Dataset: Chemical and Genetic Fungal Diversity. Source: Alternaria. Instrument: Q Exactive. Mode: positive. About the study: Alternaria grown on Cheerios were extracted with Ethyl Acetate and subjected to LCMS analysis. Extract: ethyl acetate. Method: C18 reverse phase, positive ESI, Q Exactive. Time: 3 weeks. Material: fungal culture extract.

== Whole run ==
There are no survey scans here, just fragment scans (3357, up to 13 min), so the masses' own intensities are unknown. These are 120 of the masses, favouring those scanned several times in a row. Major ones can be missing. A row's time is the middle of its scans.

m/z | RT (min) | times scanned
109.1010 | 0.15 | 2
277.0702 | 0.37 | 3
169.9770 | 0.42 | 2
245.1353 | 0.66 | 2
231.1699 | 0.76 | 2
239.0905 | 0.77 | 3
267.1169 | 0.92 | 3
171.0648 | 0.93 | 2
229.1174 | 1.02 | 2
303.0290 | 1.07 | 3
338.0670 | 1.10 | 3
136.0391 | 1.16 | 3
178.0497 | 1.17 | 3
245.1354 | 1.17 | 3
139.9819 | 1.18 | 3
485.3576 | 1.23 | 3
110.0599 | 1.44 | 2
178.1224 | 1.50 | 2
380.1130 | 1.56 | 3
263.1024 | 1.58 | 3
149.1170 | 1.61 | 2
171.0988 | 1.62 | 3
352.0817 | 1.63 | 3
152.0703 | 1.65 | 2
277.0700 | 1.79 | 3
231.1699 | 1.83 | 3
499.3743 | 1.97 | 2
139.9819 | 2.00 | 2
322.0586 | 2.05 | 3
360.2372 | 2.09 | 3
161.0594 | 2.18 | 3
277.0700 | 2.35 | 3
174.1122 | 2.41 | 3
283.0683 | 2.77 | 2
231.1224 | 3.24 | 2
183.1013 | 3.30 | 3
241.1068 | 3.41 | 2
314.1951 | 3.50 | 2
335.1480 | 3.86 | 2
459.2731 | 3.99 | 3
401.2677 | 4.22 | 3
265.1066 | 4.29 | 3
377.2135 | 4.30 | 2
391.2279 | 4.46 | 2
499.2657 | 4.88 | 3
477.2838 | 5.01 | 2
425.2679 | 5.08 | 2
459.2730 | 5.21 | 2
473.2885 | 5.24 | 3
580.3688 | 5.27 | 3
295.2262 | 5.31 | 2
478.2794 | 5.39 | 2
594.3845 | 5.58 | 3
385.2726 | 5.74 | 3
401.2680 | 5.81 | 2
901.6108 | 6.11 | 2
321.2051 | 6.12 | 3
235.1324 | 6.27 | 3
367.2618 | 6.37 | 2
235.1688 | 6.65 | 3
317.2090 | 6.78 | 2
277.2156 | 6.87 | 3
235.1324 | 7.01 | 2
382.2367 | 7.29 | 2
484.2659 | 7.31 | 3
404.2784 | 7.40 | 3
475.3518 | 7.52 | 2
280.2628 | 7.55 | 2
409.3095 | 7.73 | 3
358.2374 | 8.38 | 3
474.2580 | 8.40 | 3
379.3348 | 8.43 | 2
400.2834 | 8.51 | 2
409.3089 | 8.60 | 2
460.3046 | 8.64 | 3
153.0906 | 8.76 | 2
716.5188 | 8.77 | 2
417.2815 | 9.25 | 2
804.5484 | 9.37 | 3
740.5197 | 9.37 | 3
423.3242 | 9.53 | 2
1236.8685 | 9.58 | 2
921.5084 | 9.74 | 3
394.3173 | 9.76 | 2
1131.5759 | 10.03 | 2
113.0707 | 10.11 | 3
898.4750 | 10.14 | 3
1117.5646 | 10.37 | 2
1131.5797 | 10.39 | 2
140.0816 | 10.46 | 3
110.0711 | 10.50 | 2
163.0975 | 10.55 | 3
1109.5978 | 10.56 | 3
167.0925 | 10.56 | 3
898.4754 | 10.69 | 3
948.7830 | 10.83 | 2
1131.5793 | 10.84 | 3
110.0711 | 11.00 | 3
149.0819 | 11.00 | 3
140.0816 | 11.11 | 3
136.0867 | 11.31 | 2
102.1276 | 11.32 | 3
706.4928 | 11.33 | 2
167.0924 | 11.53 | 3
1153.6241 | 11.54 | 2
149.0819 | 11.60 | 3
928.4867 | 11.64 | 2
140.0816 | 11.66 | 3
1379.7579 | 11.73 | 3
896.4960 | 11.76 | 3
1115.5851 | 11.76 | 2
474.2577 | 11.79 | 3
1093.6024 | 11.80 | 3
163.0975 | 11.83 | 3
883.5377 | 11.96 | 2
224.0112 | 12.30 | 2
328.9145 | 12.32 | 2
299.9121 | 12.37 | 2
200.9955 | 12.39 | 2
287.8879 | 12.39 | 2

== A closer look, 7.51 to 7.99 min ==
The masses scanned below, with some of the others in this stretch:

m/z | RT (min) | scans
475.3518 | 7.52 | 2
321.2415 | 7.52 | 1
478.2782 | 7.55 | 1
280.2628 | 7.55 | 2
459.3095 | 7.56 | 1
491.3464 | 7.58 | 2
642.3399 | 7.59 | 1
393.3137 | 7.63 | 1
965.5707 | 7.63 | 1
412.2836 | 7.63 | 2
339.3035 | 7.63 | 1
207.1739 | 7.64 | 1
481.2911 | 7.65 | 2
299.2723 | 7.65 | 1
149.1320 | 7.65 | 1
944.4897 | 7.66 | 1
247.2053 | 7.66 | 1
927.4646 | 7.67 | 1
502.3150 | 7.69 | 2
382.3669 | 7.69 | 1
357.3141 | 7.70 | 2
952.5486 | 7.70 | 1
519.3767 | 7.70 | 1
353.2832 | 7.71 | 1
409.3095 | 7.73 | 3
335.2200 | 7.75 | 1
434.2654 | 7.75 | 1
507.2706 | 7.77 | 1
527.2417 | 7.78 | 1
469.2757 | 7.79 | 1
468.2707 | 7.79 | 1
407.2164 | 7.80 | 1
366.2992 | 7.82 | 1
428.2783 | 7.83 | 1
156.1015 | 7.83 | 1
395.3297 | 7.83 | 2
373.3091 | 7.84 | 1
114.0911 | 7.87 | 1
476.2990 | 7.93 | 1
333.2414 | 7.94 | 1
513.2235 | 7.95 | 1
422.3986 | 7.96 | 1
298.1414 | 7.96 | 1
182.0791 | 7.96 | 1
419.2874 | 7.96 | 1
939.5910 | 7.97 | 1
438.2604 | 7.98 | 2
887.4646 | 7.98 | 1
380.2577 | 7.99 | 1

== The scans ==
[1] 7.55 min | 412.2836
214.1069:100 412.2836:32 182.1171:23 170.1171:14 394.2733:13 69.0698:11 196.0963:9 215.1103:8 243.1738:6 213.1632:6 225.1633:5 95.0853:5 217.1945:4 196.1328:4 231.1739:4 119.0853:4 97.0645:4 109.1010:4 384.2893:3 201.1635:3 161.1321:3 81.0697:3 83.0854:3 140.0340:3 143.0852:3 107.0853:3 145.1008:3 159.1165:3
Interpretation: Composition C26H38NO3+; not identified further. Much of the strong signal is not assigned to this ion.

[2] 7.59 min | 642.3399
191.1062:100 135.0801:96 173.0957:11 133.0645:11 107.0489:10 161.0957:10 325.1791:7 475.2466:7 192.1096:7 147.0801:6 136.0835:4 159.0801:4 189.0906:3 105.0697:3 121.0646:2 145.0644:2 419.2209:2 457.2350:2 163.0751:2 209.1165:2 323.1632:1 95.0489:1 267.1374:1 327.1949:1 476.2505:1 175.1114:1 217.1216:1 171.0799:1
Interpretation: Likely CC(C)(c1ccc(OCC(O)COc2ccc(C(C)(C)c3ccc(OCC4CO4)cc3)cc2)cc1)c1ccc(OCC2CO2)cc1 (C39H44O7, [M+NH4]+). (p = 0.70). Class: Benzene and substituted derivatives.
Fragment ions: 107.0489 C7H7O+; 133.0645 C9H9O+; 135.0801 C9H11O+; 147.0801 C10H11O+; 161.0957 C11H13O+; 173.0957 C12H13O+; 191.1062 C12H15O2+ (piece *C(C)(C)c1ccc(OCC2CO2)cc1); 325.1791 C21H25O3+; 475.2466 C30H35O5+
Candidates for C39H44O7 [M+NH4]+, with the chance of each: CC(C)(c1ccc(OCC(O)COc2ccc(C(C)(C)c3ccc(OCC4CO4)cc3)cc2)cc1)c1ccc(OCC2CO2)cc1: 70%; something else: 30%

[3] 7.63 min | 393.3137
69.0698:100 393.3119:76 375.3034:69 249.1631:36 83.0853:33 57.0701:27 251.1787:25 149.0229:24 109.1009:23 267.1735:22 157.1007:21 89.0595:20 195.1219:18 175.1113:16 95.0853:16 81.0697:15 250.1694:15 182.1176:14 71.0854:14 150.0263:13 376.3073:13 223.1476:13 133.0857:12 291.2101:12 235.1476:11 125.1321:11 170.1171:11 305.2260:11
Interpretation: Losses from the precursor: H2O to 375.3034. By mass alone: 170.1171 C9H16NO2+, 157.1007 C12H13+, 133.0857 C6H13O3+, 125.1321 C9H17+, 109.1009 C8H13+, 95.0853 C7H11+, 89.0595 C4H9O2+, 83.0853 C6H11+, 81.0697 C6H9+, 71.0854 C5H11+, 69.0698 C5H9+, 57.0701 C4H9+.

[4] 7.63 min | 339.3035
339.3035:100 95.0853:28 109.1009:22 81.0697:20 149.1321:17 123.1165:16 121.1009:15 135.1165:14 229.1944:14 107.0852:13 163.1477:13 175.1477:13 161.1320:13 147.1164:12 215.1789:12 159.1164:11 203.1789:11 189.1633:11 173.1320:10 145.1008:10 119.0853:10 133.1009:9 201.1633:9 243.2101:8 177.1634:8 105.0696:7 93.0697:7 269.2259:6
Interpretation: Best ion formula, uncertain: C25H39+. (p = 0.58).
Fragment ions: 81.0697 C6H9+; 93.0697 C7H9+; 95.0853 C7H11+; 105.0696 C8H9+; 107.0852 C8H11+; 109.1009 C8H13+; 119.0853 C9H11+; 121.1009 C9H13+; 123.1165 C9H15+; 133.1009 C10H13+; 135.1165 C10H15+; 145.1008 C11H13+; 147.1164 C11H15+; 149.1321 C11H17+; 159.1164 C12H15+; 161.1320 C12H17+; 163.1477 C12H19+; 173.1320 C13H17+; 175.1477 C13H19+; 177.1634 C13H21+; 189.1633 C14H21+; 201.1633 C15H21+; 203.1789 C15H23+; 215.1789 C16H23+; 229.1944 C17H25+; 243.2101 C18H27+ (C7H12 lost); 269.2259 C20H29+ (C5H10 lost); 339.3035 precursor
Candidates for C25H42O2 [M+H-2H2O]+, with the chance of each: CC(=CCCC(C)C1CCC2(C)CC3(O)C(C)CCC3C(C)=CCC12)CO: 11%; CC(=CCCC(C)C1(O)CCC(C)=CCC=C(C)CCC=C(C)CC1)CO: 4%; something else: 85%

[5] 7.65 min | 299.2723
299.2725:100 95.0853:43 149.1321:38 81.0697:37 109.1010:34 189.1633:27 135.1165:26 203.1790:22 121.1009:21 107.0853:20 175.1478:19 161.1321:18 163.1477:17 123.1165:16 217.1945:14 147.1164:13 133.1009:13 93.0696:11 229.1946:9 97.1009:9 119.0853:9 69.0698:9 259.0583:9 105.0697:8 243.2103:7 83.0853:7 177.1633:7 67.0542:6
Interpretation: Composition C22H35+; not identified further. (p = 0.98).
Fragment ions: 67.0542 C5H7+; 69.0698 C5H9+; 81.0697 C6H9+; 83.0853 C6H11+; 93.0696 C7H9+; 95.0853 C7H11+; 97.1009 C7H13+; 105.0697 C8H9+; 107.0853 C8H11+; 109.1010 C8H13+; 119.0853 C9H11+; 121.1009 C9H13+; 123.1165 C9H15+; 133.1009 C10H13+; 135.1165 C10H15+; 147.1164 C11H15+; 149.1321 C11H17+; 161.1321 C12H17+; 163.1477 C12H19+; 175.1478 C13H19+; 177.1633 C13H21+; 189.1633 C14H21+; 203.1790 C15H23+ (C7H12 lost); 217.1945 C16H25+ (C6H10 lost); 229.1946 C17H25+ (C5H10 lost); 243.2103 C18H27+ (C4H8 lost); 299.2725 precursor

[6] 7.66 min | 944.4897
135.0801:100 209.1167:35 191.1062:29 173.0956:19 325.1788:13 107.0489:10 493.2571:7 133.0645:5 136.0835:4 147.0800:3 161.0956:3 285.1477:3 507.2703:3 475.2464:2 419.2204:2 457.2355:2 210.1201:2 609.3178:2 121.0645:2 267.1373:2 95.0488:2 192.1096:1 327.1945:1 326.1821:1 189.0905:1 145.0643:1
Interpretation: Likely formula C57H66O11 ([M+NH4]+, ion C57H70NO11+). (p = 0.85).
Fragment ions: 107.0489 C7H7O+; 133.0645 C9H9O+; 135.0801 C9H11O+; 173.0956 C12H13O+; 191.1062 C12H15O2+; 209.1167 C12H17O3+; 325.1788 C21H25O3+; 493.2571 C30H37O6+
Candidates for C57H66O11 [M+NH4]+, with the chance of each: CC(C)(c1ccc(OCC(O)CO)cc1)c1ccc(OCC(O)COc2ccc(C(C)(C)c3ccc(OCC(O)COc4ccc(C(C)(C)c5ccc(OCC6CO6)cc5)cc4)cc3)cc2)cc1 (in silico): 16%; something else: 84%

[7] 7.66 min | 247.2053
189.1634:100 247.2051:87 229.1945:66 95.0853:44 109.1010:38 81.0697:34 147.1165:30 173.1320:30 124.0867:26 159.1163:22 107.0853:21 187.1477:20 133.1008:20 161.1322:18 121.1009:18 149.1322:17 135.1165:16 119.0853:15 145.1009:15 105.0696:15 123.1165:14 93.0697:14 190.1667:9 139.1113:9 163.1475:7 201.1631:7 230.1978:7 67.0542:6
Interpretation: Composition C17H27O+; not identified further. (p = 1.00).
Fragment ions: 67.0542 C5H7+; 81.0697 C6H9+; 93.0697 C7H9+; 95.0853 C7H11+; 105.0696 C8H9+; 107.0853 C8H11+; 109.1010 C8H13+; 119.0853 C9H11+; 121.1009 C9H13+; 123.1165 C9H15+; 133.1008 C10H13+; 135.1165 C10H15+; 139.1113 C9H15O+; 145.1009 C11H13+; 147.1165 C11H15+; 149.1322 C11H17+ (C6H10O lost); 159.1163 C12H15+ (C5H12O lost); 161.1322 C12H17+ (C5H10O lost); 163.1475 C12H19+ (C5H8O lost); 173.1320 C13H17+ (C4H10O lost); 187.1477 C14H19+ (C3H8O lost); 189.1634 C14H21+ (C3H6O lost); 201.1631 C15H21+ (C2H6O lost); 229.1945 C17H25+ (H2O lost); 247.2051 precursor

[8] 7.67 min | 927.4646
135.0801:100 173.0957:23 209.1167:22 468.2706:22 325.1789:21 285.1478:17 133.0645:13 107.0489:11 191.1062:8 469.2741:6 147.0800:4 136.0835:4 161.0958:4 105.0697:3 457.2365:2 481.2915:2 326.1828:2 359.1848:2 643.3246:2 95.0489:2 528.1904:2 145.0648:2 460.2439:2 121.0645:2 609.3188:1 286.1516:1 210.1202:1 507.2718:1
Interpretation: Comes out with scan 6, and the two masses fit one molecule, C57H66O11, as [M+NH4]+ there and [M+H]+ here. The ion is then C57H67O11+.
Fragment ions: 107.0489 C7H7O+; 133.0645 C9H9O+; 135.0801 C9H11O+; 147.0800 C10H11O+; 173.0957 C12H13O+; 191.1062 C12H15O2+; 209.1167 C12H17O3+; 285.1478 C18H21O3+; 325.1789 C21H25O3+; 468.2706 C25H40O8+•

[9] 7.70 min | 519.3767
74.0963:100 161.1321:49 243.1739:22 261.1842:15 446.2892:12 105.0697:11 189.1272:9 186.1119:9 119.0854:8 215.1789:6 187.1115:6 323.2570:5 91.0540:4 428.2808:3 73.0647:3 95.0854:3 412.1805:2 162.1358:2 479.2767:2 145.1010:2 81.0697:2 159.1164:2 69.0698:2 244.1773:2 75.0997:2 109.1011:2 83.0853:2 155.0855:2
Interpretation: By mass alone: 161.1321 C12H17+, 119.0854 C9H11+, 105.0697 C8H9+, 74.0963 C4H12N+. Candidate ion formulas, none certain: C30H51N2O5+, score 0.19.

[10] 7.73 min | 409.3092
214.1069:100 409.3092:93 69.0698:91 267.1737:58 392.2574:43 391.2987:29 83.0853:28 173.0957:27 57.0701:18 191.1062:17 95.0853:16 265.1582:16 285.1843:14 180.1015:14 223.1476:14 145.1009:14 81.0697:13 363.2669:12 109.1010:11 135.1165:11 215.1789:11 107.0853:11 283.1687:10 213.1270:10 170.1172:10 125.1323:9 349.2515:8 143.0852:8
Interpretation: Composition C28H41O2+; not identified further. A better scan would help confirm this. (p = 0.98).
Fragment ions: 57.0701 C4H9+; 69.0698 C5H9+; 81.0697 C6H9+; 83.0853 C6H11+; 95.0853 C7H11+; 107.0853 C8H11+; 109.1010 C8H13+; 125.1323 C9H17+; 135.1165 C10H15+; 143.0852 C11H11+; 145.1009 C11H13+; 173.0957 C12H13O+; 191.1062 C12H15O2+; 213.1270 C15H17O+; 215.1789 C16H23+; 223.1476 C17H19+; 265.1582 C19H21O+; 267.1737 C19H23O+; 283.1687 C19H23O2+; 285.1843 C19H25O2+; 349.2515 C25H33O+ (C3H8O lost); 363.2669 C26H35O+ (C2H6O lost); 391.2987 C28H39O+ (H2O lost); 409.3092 precursor

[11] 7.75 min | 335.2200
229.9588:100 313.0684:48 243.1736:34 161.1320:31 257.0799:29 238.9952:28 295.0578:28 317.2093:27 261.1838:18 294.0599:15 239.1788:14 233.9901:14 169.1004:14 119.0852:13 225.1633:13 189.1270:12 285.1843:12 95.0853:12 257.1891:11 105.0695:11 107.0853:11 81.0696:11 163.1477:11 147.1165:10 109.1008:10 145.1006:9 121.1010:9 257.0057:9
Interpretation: Composition C20H31O4+; not identified further. A better scan would help confirm this.

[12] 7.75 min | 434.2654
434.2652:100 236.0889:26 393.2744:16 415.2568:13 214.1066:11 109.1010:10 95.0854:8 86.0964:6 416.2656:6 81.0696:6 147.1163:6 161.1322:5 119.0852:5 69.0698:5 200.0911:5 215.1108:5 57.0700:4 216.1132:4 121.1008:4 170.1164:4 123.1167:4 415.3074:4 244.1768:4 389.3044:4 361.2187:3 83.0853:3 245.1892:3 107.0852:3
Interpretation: Composition C26H37NNaO3+; not identified further. Another ion of the same compound would help confirm this.

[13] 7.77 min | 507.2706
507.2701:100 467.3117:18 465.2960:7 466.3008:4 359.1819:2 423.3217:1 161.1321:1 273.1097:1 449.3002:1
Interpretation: Composition C29H40NaO6+; not identified further. Another ion of the same compound would help confirm this.

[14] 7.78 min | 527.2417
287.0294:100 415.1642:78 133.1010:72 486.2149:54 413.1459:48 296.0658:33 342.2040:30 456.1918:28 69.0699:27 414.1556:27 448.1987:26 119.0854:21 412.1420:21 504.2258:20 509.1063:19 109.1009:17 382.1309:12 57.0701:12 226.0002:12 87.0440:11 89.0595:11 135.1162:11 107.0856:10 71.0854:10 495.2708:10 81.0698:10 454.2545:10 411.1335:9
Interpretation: By mass alone: 135.1162 C10H15+, 133.1010 C10H13+, 119.0854 C9H11+, 109.1009 C8H13+, 107.0856 C8H11+, 89.0595 C4H9O2+, 87.0440 C4H7O2+, 81.0698 C6H9+, 71.0854 C5H11+, 69.0699 C5H9+, 57.0701 C4H9+.

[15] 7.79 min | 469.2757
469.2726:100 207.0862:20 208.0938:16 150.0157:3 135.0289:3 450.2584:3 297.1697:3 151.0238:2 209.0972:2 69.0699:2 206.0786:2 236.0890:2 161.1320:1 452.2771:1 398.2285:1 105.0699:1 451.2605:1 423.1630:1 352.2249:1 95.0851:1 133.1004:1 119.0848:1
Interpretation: Best ion formula, uncertain: C26H39NNaO5+. The selected precursor is its M+1 isotope peak. (p = 0.67)

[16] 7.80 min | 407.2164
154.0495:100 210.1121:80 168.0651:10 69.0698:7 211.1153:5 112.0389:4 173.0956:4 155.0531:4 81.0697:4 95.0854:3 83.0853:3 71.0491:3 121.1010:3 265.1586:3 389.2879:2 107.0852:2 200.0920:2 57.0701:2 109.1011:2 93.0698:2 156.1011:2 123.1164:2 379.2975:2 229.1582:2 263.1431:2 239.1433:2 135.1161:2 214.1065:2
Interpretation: Candidate ion formulas, none certain: C21H31N2O6+, score 0.58. Assuming C21H31N2O6+: fragment formulas: 210.1121 C11H16NO3+, 173.0956 C12H13O+, 168.0651 C8H10NO3+, 154.0495 C7H8NO3+, 112.0389 C5H6NO2+, 69.0698 C5H9+.

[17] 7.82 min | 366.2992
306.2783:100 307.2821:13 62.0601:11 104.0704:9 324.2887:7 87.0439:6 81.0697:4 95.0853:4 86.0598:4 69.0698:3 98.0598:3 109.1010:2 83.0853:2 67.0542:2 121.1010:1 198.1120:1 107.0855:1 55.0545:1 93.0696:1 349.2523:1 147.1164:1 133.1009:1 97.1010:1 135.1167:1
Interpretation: Likely formula C22H39NO3 ([M+H]+, ion C22H40NO3+). (p = 0.84). Class: Fatty Acyls.
Fragment ions: 62.0601 C2H8NO+; 81.0697 C6H9+; 87.0439 C4H7O2+; 104.0704 C4H10NO2+; 306.2783 C20H36NO+ (C2H4O2 lost); 324.2887 C20H38NO2+ (C2H2O lost)
Candidates for C22H39NO3 [M+H]+, with the chance of each: CCCCCC=CCC=CCCCCCCCC(=O)NCCOC(C)=O (in silico): 22%; something else: 78%

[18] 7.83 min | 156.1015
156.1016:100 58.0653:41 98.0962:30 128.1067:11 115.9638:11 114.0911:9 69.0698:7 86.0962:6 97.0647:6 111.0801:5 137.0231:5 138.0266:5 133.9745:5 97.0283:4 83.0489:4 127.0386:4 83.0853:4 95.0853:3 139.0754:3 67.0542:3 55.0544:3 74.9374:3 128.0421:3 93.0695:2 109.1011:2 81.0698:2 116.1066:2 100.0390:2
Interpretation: Likely formula C8H13NO2 ([M+H]+, ion C8H14NO2+). (p = 0.78).
Fragment ions: 55.0544 C4H7+; 58.0653 C3H8N+ (C5H6O2 lost); 67.0542 C5H7+ (C3H7NO2 lost); 69.0698 C5H9+ (C3H5NO2 lost); 81.0698 C6H9+ (C2H5NO2 lost); 83.0489 C5H7O+ (C3H7NO lost); 83.0853 C6H11+ (C2H3NO2 lost); 86.0962 C5H12N+ (C3H2O2 lost); 93.0695 C7H9+ (CH5NO2 lost); 95.0853 C7H11+ (CH3NO2 lost); 97.0283 C5H5O2+ (C3H9N lost); 97.0647 C6H9O+ (C2H5NO lost); 98.0962 C6H12N+ (C2H2O2 lost); 100.0390 C4H6NO2+ (C4H8 lost); 111.0801 C7H11O+ (CH3NO lost); 114.0911 C6H12NO+ (C2H2O lost); 128.1067 C7H14NO+ (CO lost); 139.0754 C8H11O2+ (NH3 lost); 156.1016 precursor

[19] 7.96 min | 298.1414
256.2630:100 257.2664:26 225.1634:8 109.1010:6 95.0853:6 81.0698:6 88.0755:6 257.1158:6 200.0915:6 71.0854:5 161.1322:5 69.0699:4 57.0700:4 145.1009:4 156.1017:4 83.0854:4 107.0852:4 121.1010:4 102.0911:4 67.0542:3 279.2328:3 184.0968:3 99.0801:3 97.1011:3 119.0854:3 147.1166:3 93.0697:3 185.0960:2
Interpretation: By mass alone: 109.1010 C8H13+, 95.0853 C7H11+, 88.0755 C4H10NO+, 81.0698 C6H9+, 71.0854 C5H11+.

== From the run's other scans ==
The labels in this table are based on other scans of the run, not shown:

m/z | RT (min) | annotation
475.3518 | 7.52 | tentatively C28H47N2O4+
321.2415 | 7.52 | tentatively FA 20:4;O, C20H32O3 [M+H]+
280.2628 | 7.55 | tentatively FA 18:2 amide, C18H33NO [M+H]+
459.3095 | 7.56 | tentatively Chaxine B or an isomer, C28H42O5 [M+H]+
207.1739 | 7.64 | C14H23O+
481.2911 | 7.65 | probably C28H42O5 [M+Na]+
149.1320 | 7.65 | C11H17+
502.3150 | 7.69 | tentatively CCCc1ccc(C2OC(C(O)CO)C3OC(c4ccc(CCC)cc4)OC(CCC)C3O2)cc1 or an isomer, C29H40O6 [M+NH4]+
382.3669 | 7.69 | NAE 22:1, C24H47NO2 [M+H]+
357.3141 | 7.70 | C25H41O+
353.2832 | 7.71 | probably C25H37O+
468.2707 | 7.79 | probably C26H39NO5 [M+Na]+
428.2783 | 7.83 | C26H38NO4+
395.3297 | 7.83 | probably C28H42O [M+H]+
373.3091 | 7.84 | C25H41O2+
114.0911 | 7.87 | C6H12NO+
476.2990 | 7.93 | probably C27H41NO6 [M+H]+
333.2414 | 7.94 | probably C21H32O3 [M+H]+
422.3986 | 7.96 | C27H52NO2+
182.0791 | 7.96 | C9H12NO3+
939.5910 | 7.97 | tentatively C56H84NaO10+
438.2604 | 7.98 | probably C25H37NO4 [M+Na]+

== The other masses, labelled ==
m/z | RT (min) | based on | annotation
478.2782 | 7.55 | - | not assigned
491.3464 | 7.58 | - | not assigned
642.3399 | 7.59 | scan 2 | likely CC(C)(c1ccc(OCC(O)COc2ccc(C(C)(C)c3ccc(OCC4CO4)cc3)cc2)cc1)c1ccc(OCC2CO2)cc1, C39H44O7 [M+NH4]+, usually a lab contaminant
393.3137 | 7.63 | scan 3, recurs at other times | not assigned (perhaps background, or a peak's tail)
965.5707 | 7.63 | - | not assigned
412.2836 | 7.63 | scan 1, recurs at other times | probably C26H38NO3+ (the spectrum may be mixed) (perhaps background, or a peak's tail)
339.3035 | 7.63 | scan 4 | tentatively C25H39+
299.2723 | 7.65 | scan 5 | C22H35+
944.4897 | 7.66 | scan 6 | probably C57H66O11 [M+NH4]+
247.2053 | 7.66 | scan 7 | C17H27O+
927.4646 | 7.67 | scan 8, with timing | probably [M+H]+ of the molecule that gives 944.4897 (C57H66O11)
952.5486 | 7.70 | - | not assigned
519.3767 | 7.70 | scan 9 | not assigned
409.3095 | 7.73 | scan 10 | probably C28H41O2+
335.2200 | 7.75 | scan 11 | probably C20H31O4+
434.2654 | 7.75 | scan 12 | probably C26H37NNaO3+
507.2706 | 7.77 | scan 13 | probably C29H40NaO6+
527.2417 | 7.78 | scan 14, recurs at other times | not assigned (perhaps background, or a peak's tail)
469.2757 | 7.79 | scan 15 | perhaps an isotope peak of C26H39NNaO5+
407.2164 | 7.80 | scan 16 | not assigned
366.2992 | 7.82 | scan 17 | probably C22H39NO3 [M+H]+
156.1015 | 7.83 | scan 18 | probably C8H13NO2 [M+H]+
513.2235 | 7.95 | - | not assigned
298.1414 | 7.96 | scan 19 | not assigned
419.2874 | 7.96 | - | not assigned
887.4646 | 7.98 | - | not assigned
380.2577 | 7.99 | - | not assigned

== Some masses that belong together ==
- At 7.66 min, 2 masses probably come from one molecule, C57H66O11: 944.4897 [M+NH4]+ and 927.4646 [M+H]+.